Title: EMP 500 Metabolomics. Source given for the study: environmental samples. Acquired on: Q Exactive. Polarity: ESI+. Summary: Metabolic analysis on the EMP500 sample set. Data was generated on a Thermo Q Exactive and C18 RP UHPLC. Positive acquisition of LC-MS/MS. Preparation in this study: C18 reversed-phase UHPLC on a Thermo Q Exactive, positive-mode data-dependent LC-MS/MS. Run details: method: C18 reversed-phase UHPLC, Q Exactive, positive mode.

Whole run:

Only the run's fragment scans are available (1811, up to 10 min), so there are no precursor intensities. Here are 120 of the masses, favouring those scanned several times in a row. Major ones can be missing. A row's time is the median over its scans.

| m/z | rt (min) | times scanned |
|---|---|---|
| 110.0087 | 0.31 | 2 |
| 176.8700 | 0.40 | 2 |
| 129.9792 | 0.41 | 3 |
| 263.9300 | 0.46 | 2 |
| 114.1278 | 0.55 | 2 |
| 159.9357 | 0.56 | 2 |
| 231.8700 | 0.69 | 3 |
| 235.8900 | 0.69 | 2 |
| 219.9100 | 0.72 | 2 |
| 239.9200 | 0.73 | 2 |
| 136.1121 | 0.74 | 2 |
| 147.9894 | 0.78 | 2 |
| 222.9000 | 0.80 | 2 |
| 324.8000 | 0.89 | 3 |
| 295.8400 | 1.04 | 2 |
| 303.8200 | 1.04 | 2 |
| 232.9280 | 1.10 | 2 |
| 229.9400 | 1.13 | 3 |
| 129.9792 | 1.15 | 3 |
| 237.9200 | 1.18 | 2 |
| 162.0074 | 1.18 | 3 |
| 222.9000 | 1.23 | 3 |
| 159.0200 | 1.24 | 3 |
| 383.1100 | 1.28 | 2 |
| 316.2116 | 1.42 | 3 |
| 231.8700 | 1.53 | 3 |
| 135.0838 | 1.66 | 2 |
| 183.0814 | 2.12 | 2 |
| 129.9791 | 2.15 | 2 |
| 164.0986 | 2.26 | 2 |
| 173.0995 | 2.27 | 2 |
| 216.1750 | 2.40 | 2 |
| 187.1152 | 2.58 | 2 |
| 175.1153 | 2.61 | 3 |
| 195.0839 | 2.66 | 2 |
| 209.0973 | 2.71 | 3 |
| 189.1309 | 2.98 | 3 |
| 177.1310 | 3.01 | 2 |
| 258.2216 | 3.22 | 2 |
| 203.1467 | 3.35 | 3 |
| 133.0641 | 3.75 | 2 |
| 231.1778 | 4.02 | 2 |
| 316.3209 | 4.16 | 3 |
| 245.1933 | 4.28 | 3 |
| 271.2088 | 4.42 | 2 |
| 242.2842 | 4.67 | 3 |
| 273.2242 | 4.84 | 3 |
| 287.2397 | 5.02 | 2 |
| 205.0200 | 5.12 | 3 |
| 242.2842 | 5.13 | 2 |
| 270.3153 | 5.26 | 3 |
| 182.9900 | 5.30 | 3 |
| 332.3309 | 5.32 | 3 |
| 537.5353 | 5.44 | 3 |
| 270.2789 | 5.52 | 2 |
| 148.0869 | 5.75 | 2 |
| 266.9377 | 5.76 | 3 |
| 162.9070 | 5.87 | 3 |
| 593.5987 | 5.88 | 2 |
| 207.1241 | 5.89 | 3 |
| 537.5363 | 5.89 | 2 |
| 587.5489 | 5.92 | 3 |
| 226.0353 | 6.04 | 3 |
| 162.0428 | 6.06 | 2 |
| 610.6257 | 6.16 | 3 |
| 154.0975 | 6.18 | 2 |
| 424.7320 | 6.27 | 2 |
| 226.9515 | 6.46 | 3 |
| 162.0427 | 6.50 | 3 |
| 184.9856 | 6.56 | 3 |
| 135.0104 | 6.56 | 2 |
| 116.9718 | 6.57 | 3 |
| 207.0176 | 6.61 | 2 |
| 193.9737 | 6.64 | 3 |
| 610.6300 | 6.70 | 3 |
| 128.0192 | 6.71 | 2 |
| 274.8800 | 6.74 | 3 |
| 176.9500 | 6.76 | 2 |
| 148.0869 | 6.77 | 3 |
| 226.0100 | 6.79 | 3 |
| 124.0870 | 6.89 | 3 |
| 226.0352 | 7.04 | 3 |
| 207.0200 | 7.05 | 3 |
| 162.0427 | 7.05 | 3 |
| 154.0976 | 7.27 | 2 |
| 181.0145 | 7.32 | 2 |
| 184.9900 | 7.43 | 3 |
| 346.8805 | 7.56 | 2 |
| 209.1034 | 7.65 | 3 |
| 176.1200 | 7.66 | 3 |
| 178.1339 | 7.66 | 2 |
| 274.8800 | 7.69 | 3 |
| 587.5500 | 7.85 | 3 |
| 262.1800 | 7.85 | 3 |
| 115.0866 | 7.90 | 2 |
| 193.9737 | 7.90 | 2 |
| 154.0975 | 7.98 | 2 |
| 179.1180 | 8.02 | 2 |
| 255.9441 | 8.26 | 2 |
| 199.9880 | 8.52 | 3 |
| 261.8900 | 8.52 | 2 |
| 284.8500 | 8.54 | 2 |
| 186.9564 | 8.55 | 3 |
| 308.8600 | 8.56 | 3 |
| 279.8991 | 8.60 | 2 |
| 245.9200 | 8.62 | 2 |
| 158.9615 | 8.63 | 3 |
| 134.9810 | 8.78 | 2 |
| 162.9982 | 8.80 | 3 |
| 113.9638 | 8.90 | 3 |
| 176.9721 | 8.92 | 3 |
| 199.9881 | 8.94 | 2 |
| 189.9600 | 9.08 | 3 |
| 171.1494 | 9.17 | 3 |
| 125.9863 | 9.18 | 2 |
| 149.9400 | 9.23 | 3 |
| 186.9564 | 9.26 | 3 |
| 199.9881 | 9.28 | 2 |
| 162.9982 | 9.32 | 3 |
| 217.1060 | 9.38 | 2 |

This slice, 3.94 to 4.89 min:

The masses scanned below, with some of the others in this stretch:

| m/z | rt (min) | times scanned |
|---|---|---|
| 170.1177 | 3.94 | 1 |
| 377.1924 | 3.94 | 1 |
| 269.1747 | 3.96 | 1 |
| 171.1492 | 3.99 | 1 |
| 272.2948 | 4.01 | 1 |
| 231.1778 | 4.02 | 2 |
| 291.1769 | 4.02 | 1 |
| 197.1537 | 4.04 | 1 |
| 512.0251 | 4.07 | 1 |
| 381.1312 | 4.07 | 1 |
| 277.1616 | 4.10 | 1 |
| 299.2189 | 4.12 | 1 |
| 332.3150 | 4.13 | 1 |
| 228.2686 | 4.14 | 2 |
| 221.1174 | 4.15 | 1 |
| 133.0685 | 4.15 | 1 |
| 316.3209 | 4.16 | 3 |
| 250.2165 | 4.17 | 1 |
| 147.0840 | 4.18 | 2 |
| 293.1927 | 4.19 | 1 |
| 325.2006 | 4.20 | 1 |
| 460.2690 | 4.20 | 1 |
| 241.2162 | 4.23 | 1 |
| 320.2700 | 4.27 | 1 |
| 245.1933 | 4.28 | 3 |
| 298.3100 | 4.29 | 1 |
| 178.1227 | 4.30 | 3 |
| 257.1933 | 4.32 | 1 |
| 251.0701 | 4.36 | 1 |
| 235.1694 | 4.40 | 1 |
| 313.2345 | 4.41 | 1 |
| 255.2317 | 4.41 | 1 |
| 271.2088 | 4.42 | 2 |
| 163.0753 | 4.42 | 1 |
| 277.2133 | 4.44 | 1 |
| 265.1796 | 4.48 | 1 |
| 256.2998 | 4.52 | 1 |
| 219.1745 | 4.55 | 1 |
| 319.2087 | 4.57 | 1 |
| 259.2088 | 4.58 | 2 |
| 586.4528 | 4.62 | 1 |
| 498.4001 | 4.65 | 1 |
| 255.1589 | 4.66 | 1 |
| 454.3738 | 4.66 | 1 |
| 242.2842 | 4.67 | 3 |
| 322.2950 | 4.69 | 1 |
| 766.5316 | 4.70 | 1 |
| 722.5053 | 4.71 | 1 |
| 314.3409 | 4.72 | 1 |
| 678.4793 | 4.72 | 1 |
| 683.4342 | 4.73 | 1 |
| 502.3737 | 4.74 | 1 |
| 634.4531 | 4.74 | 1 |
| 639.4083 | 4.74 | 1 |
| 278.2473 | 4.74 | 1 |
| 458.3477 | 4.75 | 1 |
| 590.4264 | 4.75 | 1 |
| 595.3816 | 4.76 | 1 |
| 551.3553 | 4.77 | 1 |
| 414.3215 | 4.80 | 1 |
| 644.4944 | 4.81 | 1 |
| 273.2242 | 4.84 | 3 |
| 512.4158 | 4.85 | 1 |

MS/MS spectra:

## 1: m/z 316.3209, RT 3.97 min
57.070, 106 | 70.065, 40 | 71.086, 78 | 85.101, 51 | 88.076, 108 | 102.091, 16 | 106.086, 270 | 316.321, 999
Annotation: Ion formula C19H42NO2+; adduct and structure open.
Peak formulas, by exact mass:
316.321 precursor
85.101 C6H13+
71.086 C5H11+
57.070 C4H9+

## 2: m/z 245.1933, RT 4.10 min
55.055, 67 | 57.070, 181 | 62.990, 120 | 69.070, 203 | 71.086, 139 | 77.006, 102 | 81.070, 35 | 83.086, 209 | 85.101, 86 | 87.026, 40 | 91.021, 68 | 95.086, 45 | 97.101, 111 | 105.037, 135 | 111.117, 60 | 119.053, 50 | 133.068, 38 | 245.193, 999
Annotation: C14H29OS+; most likely C14H28OS as [M+H]+. No structure assigned.
Peak formulas, by exact mass:
245.193 precursor
133.068 C6H13OS+
119.053 C5H11OS+
111.117 C8H15+
105.037 C4H9OS+
97.101 C7H13+
95.086 C7H11+
91.021 C3H7OS+
87.026 C4H7S+
85.101 C6H13+
83.086 C6H11+
81.070 C6H9+
77.006 C2H5OS+
71.086 C5H11+
69.070 C5H9+
62.990 CH3OS+
57.070 C4H9+
55.055 C4H7+

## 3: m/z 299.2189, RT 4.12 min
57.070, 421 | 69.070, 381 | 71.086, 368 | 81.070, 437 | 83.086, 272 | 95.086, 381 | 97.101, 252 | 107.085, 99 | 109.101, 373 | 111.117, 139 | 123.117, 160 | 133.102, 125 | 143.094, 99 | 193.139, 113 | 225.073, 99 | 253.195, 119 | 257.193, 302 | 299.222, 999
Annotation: C15H32NaO4+; most likely C15H32O4 as [M+Na]+. No structure assigned. This ion alone may not settle the call.
Peak formulas, by exact mass:
299.222 precursor
133.102 C10H13+
123.117 C9H15+
111.117 C8H15+
109.101 C8H13+
107.085 C8H11+
97.101 C7H13+
95.086 C7H11+
83.086 C6H11+
81.070 C6H9+
71.086 C5H11+
69.070 C5H9+
57.070 C4H9+

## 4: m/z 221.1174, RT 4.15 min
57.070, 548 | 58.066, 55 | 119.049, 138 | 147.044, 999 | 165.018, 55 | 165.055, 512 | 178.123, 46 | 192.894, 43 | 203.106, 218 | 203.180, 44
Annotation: Ion formula C13H17O3+; adduct and structure open. Likely class: Cinnamic acids and derivatives.
Peak formulas, by exact mass:
203.106 C13H15O2+ (loss of H2O)
165.055 C9H9O3+ (loss of C4H8)
147.044 C9H7O2+ (loss of C4H10O)
119.049 C8H7O+
57.070 C4H9+

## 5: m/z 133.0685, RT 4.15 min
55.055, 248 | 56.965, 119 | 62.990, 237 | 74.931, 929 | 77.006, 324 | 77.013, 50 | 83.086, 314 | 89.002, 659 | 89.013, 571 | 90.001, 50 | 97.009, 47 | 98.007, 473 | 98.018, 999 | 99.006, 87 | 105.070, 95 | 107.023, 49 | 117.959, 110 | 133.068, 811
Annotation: C6H13OS+; most likely C6H12OS as [M+H]+. No structure assigned.

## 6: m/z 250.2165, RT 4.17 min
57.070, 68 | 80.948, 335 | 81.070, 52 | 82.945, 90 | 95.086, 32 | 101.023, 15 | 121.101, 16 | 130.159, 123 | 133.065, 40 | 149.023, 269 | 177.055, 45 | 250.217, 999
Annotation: Small ions: 130.159 C8H20N+, 95.086 C7H11+, 81.070 C6H9+, 57.070 C4H9+.

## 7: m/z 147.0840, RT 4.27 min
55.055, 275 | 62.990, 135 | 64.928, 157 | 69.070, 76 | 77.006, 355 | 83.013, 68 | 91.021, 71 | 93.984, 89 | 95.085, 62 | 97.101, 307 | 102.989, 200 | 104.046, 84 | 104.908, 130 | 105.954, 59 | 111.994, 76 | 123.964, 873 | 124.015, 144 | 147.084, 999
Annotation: C7H15OS+; most likely C7H14OS as [M+H]+. No structure assigned.

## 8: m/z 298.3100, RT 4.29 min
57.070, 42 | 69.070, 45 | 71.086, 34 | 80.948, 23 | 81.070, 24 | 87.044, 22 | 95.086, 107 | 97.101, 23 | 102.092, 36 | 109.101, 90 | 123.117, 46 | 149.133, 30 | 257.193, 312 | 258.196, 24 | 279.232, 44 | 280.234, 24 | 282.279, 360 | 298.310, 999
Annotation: C19H40NO+; most likely C19H39NO as [M+H]+. No structure assigned.
Peak formulas, by exact mass:
298.310 precursor
282.279 C18H36NO+ (loss of CH4)
149.133 C11H17+
123.117 C9H15+
109.101 C8H13+
102.092 C5H12NO+
97.101 C7H13+
95.086 C7H11+
81.070 C6H9+
71.086 C5H11+
69.070 C5H9+
57.070 C4H9+

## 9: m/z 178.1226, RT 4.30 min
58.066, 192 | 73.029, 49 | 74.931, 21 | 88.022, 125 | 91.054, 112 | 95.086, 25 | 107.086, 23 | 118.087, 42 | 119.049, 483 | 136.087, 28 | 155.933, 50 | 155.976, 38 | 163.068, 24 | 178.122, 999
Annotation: Ion formula C11H16NO+; adduct and structure open.
Possible structures for C11H16NO [M]+ (probability):
trimethyl(phenacyl)azanium, C[N+](C)(C)CC(=O)c1ccccc1, p=40%
(2-formylphenyl)methyl-trimethylazanium, C[N+](C)(C)Cc1ccccc1C=O, p=14%
(3-formylphenyl)methyl-trimethylazanium, C[N+](C)(C)Cc1cccc(C=O)c1, p=10%
(4-formylphenyl)methyl-trimethylazanium, C[N+](C)(C)Cc1ccc(C=O)cc1, p=3%
none of these, p=33%
Peak formulas, by exact mass:
178.122 precursor
119.049 C8H7O+ (loss of C3H9N)
107.086 C8H11+ (loss of C3H5NO)
95.086 C7H11+ (loss of C4H5NO)
91.054 C7H7+ (loss of C4H9NO)
58.066 C3H8N+

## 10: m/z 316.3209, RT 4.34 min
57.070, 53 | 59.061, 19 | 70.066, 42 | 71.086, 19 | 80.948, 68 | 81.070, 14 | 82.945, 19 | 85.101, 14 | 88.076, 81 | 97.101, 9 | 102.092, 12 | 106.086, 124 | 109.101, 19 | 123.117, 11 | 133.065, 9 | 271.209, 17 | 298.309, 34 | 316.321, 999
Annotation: Ion formula C19H42NO2+; adduct and structure open.
Peak formulas, by exact mass:
316.321 precursor
298.309 C19H40NO+ (loss of H2O)
123.117 C9H15+
109.101 C8H13+
97.101 C7H13+
85.101 C6H13+
81.070 C6H9+
71.086 C5H11+
57.070 C4H9+

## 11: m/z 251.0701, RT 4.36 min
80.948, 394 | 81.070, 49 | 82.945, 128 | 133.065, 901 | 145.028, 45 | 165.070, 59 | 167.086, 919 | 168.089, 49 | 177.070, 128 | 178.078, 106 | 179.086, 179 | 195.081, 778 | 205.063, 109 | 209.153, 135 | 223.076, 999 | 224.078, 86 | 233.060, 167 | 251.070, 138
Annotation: C16H11O3+; most likely C16H10O3 as [M+H]+. No structure assigned.
Possible structures for C16H10O3 [M+H]+ (probability):
O=Cc1ccccc1-c1cc2ccccc2oc1=O (in silico), p=14%
2,3-Diphenylmaleic anhydride, O=C1OC(=O)C(c2ccccc2)=C1c1ccccc1, p=7%
2-oxo-3-phenylchromene-4-carbaldehyde, O=Cc1c(-c2ccccc2)c(=O)oc2ccccc12, p=6%
1-oxo-4-phenylisochromene-3-carbaldehyde, O=Cc1oc(=O)c2ccccc2c1-c1ccccc1, p=4%
2-(2-oxochromen-4-yl)benzaldehyde, O=Cc1ccccc1-c1cc(=O)oc2ccccc12, p=4%
none of these, p=65%
Peak formulas, by exact mass:
251.070 precursor
233.060 C16H9O2+ (loss of H2O)
223.076 C15H11O2+ (loss of CO)
195.081 C14H11O+ (loss of C2O2)
179.086 C14H11+ (loss of C2O3)
178.078 C14H10+•
177.070 C14H9+ (loss of C2H2O3)
167.086 C13H11+ (loss of C3O3)
165.070 C13H9+ (loss of C3H2O3)
145.028 C9H5O2+

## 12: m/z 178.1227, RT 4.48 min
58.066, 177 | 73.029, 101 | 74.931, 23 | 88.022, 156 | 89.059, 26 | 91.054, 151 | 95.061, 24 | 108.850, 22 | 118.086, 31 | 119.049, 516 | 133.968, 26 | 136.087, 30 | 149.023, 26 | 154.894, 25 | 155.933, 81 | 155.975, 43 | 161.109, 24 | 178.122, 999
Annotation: Ion formula C11H16NO+; adduct and structure open.
Possible structures for C11H16NO [M]+ (probability):
trimethyl(phenacyl)azanium, C[N+](C)(C)CC(=O)c1ccccc1, p=40%
(2-formylphenyl)methyl-trimethylazanium, C[N+](C)(C)Cc1ccccc1C=O, p=14%
(3-formylphenyl)methyl-trimethylazanium, C[N+](C)(C)Cc1cccc(C=O)c1, p=10%
(4-formylphenyl)methyl-trimethylazanium, C[N+](C)(C)Cc1ccc(C=O)cc1, p=3%
none of these, p=33%
Peak formulas, by exact mass:
178.122 precursor
119.049 C8H7O+ (loss of C3H9N)
91.054 C7H7+ (loss of C4H9NO)
58.066 C3H8N+

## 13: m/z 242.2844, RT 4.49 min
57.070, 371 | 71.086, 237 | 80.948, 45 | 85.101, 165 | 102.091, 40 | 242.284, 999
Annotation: Ion formula C16H36N+; adduct and structure open. Likely class: Organonitrogen compounds.
Peak formulas, by exact mass:
242.284 precursor
85.101 C6H13+
71.086 C5H11+
57.070 C4H9+

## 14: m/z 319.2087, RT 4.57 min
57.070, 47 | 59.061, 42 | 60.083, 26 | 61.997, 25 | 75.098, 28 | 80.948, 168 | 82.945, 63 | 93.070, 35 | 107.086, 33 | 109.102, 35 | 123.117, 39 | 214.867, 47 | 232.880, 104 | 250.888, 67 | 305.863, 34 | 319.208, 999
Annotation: Small ions: 123.117 C9H15+, 109.102 C8H13+, 107.086 C8H11+, 93.070 C7H9+, 59.061 C2H7N2+, 57.070 C4H9+.

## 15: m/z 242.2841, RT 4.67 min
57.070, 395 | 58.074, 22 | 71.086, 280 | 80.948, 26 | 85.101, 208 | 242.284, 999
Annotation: Ion formula C16H36N+; adduct and structure open. Likely class: Organonitrogen compounds.
Peak formulas, by exact mass:
242.284 precursor
85.101 C6H13+
71.086 C5H11+
57.070 C4H9+

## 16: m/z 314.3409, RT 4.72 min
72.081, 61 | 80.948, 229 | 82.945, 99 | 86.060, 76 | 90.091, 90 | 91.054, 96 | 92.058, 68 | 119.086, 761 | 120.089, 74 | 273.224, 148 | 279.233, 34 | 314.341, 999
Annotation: Small ions: 91.054 C7H7+, 90.091 C4H12NO+, 86.060 C4H8NO+, 72.081 C4H10N+.

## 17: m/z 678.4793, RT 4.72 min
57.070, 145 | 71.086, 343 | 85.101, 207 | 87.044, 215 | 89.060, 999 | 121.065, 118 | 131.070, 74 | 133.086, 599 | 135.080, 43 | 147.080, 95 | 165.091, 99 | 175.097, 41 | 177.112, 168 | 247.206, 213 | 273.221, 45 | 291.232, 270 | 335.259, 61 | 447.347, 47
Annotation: [M+NH4]+ of C35H64O11; a weak lead is CCCCCCCCCc1ccc(OCCOCCOCCOCCOCCOCCOCCOCCOCCOCCO)cc1 or something close to it.
Possible structures for C35H64O11 [M+NH4]+ (probability):
CCCCCCCCCc1ccc(OCCOCCOCCOCCOCCOCCOCCOCCOCCOCCO)cc1, p=18%
CCCCCCC(C)(C)c1ccc(OCCOCCOCCOCCOCCOCCOCCOCCOCCOCCO)cc1, p=14%
CC(C)CC(C)CC(C)c1ccc(OCCOCCOCCOCCOCCOCCOCCOCCOCCOCCO)cc1, p=6%
none of these, p=62%
Peak formulas, by exact mass:
335.259 C21H35O3+
291.232 C19H31O2+
273.221 C19H29O+
247.206 C17H27O+
177.112 C8H17O4+
175.097 C8H15O4+
165.091 C10H13O2+
147.080 C10H11O+
135.080 C9H11O+
133.086 C6H13O3+
131.070 C6H11O3+
121.065 C8H9O+
89.060 C4H9O2+
87.044 C4H7O2+
85.101 C6H13+
71.086 C5H11+
57.070 C4H9+

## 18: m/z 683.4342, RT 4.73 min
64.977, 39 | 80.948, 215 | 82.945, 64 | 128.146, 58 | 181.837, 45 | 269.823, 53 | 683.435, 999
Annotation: Elutes with scan 17, and together they fit one molecule, C35H64O11, as [M+NH4]+ there and [M+Na]+ here. That would make the ion C35H64NaO11+.

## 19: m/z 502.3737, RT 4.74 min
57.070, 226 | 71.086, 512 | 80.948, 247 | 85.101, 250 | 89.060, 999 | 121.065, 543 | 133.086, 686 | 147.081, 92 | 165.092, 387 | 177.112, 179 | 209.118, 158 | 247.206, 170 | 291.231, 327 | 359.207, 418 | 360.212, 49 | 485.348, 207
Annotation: C27H52NO7+; most likely C27H48O7 as [M+NH4]+. No structure assigned. Likely class: Benzene and substituted derivatives.
Possible structures for C27H48O7 [M+NH4]+ (probability):
CCCCCCC(C)(C)c1ccc(OCCOCCOCCOCCOCCOCCO)cc1, p=21%
CCCCCCCCCc1ccc(OCCOCCOCCOCCOCCOCCO)cc1, p=14%
none of these, p=65%
Peak formulas, by exact mass:
485.348 C27H49O7+ (loss of NH3)
359.207 C18H31O7+
247.206 C17H27O+
209.118 C12H17O3+
165.092 C10H13O2+
147.081 C10H11O+
121.065 C8H9O+
85.101 C6H13+
71.086 C5H11+
57.070 C4H9+

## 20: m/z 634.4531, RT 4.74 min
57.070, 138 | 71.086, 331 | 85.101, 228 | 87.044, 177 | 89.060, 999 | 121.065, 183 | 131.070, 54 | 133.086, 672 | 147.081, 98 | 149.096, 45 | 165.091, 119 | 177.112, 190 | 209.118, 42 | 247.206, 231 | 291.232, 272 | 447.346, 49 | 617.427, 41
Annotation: [M+NH4]+ of Nonoxynol-9 (C33H60O10); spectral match. CCCCCCCCCc1ccc(OCCOCCOCCOCCOCCOCCOCCOCCOCCO)cc1. Belongs to Benzenoids > Phenol ethers.
Peak formulas, by exact mass:
617.427 C33H61O10+ (loss of NH3)
291.232 C19H31O2+
247.206 C17H27O+
209.118 C12H17O3+
177.112 C8H17O4+
165.091 C10H13O2+
149.096 C10H13O+
147.081 C10H11O+
133.086 C6H13O3+
131.070 C6H11O3+
121.065 C8H9O+
89.060 C4H9O2+
87.044 C4H7O2+
85.101 C6H13+
71.086 C5H11+
57.070 C4H9+

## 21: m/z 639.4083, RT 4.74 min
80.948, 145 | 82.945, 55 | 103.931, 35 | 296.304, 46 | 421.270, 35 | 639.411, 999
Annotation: Comes out with scan 20, and the two masses fit one molecule, C33H60O10, as [M+NH4]+ there and [M+Na]+ here. That would make the ion C33H60NaO10+.

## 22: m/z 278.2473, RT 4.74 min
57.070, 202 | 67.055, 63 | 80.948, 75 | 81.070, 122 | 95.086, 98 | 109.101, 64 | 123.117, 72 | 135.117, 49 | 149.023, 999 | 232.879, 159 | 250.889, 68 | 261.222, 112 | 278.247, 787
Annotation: Tentative composition C18H32NO+.

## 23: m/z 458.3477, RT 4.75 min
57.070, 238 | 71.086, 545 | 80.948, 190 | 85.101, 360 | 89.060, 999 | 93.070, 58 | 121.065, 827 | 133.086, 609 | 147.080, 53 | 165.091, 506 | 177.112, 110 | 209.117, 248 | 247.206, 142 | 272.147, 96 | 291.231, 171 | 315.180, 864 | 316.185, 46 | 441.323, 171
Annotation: C25H48NO6+; most likely C25H44O6 as [M+NH4]+. No structure assigned. Likely class: Benzene and substituted derivatives.
Possible structures for C25H44O6 [M+NH4]+ (probability):
CCCCCCC(C)(C)c1ccc(OCCOCCOCCOCCOCCO)cc1, p=28%
CCCCCCCCCc1ccc(OCCOCCOCCOCCOCCO)cc1, p=14%
none of these, p=58%
Peak formulas, by exact mass:
441.323 C25H45O6+ (loss of NH3)
315.180 C16H27O6+
247.206 C17H27O+
209.117 C12H17O3+
165.091 C10H13O2+
147.080 C10H11O+
121.065 C8H9O+
93.070 C7H9+
85.101 C6H13+
71.086 C5H11+
57.070 C4H9+

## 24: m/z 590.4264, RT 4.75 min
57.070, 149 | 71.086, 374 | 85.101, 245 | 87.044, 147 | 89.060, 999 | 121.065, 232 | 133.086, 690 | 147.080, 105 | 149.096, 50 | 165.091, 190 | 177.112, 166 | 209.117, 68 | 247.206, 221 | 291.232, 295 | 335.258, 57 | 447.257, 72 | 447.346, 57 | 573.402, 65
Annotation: [M+NH4]+ of C31H56O9; a weak lead is CCCCCCCCCc1ccc(OCCOCCOCCOCCOCCOCCOCCOCCO)cc1 or something close to it. Likely class: Phenol ethers.
Possible structures for C31H56O9 [M+NH4]+ (probability):
CCCCCCCCCc1ccc(OCCOCCOCCOCCOCCOCCOCCOCCO)cc1, p=30%
CCCCCCC(C)(C)c1ccc(OCCOCCOCCOCCOCCOCCOCCOCCO)cc1, p=20%
none of these, p=50%
Peak formulas, by exact mass:
573.402 C31H57O9+ (loss of NH3)
447.346 C28H47O4+
447.257 C22H39O9+
291.232 C19H31O2+
247.206 C17H27O+
209.117 C12H17O3+
165.091 C10H13O2+
149.096 C10H13O+
147.080 C10H11O+
121.065 C8H9O+
87.044 C4H7O2+
85.101 C6H13+
71.086 C5H11+
57.070 C4H9+

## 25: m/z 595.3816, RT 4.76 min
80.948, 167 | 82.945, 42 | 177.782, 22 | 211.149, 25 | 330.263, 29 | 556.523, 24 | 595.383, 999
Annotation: Elutes with scan 24, and the two masses fit one molecule, C31H56O9, as [M+NH4]+ there and [M+Na]+ here. The ion is then C31H56NaO9+.

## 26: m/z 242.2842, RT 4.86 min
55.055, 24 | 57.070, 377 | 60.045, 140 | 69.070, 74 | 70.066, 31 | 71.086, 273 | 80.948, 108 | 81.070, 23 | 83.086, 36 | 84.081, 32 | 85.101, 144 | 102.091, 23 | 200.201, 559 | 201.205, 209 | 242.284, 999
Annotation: Ion formula C16H36N+; adduct and structure open.

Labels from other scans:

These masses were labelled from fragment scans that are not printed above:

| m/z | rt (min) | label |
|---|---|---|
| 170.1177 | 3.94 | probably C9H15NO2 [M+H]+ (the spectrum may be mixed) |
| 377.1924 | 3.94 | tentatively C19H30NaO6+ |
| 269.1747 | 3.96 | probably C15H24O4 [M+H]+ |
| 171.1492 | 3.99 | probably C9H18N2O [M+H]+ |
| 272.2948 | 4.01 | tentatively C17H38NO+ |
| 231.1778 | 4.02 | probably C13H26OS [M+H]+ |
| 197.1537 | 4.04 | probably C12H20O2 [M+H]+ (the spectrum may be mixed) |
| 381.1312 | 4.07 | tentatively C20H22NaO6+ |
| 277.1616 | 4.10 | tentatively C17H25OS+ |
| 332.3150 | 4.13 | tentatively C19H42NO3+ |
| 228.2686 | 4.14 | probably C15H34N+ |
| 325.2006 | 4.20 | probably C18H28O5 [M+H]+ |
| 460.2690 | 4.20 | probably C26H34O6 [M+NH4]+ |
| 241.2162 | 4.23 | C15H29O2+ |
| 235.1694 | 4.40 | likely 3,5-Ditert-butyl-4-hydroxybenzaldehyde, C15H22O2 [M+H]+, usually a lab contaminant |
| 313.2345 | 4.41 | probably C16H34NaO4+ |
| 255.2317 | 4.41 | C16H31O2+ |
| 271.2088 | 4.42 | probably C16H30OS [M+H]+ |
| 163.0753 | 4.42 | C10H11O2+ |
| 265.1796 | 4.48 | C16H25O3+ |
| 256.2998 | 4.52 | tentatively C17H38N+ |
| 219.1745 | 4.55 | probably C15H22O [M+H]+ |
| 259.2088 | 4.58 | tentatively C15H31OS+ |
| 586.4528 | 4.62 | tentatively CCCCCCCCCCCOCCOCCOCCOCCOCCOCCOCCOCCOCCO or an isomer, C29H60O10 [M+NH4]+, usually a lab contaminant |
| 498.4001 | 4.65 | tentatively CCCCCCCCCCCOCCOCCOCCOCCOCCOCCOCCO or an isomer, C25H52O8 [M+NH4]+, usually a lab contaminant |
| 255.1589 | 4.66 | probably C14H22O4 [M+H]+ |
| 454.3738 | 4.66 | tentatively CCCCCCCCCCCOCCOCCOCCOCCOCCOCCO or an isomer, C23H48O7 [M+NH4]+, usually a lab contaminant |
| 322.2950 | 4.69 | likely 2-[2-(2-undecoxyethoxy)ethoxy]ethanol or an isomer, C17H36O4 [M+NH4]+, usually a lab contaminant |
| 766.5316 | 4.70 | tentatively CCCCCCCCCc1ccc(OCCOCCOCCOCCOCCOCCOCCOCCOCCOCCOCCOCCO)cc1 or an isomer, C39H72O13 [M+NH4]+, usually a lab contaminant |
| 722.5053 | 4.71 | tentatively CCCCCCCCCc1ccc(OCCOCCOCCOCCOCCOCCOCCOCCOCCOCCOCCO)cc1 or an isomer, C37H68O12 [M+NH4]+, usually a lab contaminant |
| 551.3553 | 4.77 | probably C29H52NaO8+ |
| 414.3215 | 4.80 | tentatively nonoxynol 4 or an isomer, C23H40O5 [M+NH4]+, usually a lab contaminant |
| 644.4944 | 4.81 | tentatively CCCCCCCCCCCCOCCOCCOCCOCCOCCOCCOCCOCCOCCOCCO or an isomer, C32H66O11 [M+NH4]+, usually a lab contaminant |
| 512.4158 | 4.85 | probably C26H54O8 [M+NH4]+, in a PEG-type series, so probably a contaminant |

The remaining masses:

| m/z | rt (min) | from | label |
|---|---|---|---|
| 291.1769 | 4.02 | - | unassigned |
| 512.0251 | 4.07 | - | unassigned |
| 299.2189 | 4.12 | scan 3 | probably C15H32O4 [M+Na]+ |
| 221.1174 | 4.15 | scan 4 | C13H17O3+ |
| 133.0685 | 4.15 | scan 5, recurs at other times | probably C6H12OS [M+H]+ (perhaps background, or a peak's tail) |
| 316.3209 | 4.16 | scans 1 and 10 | C19H42NO2+ |
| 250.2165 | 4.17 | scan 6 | unassigned |
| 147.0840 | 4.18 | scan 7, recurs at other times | probably C7H14OS [M+H]+ (perhaps background, or a peak's tail) |
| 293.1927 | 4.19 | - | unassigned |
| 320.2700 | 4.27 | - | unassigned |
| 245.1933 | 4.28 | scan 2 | probably C14H28OS [M+H]+ |
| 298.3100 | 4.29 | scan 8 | probably C19H39NO [M+H]+ |
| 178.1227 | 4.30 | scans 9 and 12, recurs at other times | C11H16NO+ (perhaps background, or a peak's tail) |
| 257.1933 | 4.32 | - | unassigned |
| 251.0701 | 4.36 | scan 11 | probably C16H10O3 [M+H]+ |
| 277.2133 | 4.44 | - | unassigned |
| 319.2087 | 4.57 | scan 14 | unassigned |
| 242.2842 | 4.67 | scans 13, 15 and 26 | C16H36N+ |
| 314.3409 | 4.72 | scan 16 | unassigned |
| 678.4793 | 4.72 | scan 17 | tentatively CCCCCCCCCc1ccc(OCCOCCOCCOCCOCCOCCOCCOCCOCCOCCO)cc1 or an isomer, C35H64O11 [M+NH4]+, usually a lab contaminant |
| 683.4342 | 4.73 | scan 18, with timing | probably [M+Na]+ of the molecule that gives 678.4793 (C35H64O11), usually a lab contaminant |
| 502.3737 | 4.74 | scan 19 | probably C27H48O7 [M+NH4]+, in a PEG-type series, so probably a contaminant |
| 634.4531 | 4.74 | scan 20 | putatively Nonoxynol-9, C33H60O10 [M+NH4]+, usually a lab contaminant |
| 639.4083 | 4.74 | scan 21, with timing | probably [M+Na]+ of the molecule that gives 634.4531 (putatively Nonoxynol-9), usually a lab contaminant |
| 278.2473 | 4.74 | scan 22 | tentatively C18H32NO+ |
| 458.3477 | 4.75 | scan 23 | probably C25H44O6 [M+NH4]+, in a PEG-type series, so probably a contaminant |
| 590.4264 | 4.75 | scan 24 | tentatively CCCCCCCCCc1ccc(OCCOCCOCCOCCOCCOCCOCCOCCO)cc1 or an isomer, C31H56O9 [M+NH4]+, usually a lab contaminant |
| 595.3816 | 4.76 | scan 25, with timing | probably [M+Na]+ of the molecule that gives 590.4264 (tentatively CCCCCCCCCc1ccc(OCCOCCOCCOCCOCCOCCOCCOCCO)cc1 or an isomer), usually a lab contaminant |
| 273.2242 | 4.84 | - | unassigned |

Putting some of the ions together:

- At 4.72 min, 2 masses probably come from one molecule, tentatively CCCCCCCCCc1ccc(OCCOCCOCCOCCOCCOCCOCCOCCOCCOCCO)cc1 or an isomer (C35H64O11), usually a lab contaminant: 678.4793 [M+NH4]+ and 683.4342 [M+Na]+.
- At 4.74 min, 2 masses probably come from one molecule, putatively Nonoxynol-9 (C33H60O10), usually a lab contaminant: 634.4531 [M+NH4]+ and 639.4083 [M+Na]+.
- At 4.75 min, 2 masses probably come from one molecule, tentatively CCCCCCCCCc1ccc(OCCOCCOCCOCCOCCOCCOCCOCCO)cc1 or an isomer (C31H56O9), usually a lab contaminant: 590.4264 [M+NH4]+ and 595.3816 [M+Na]+.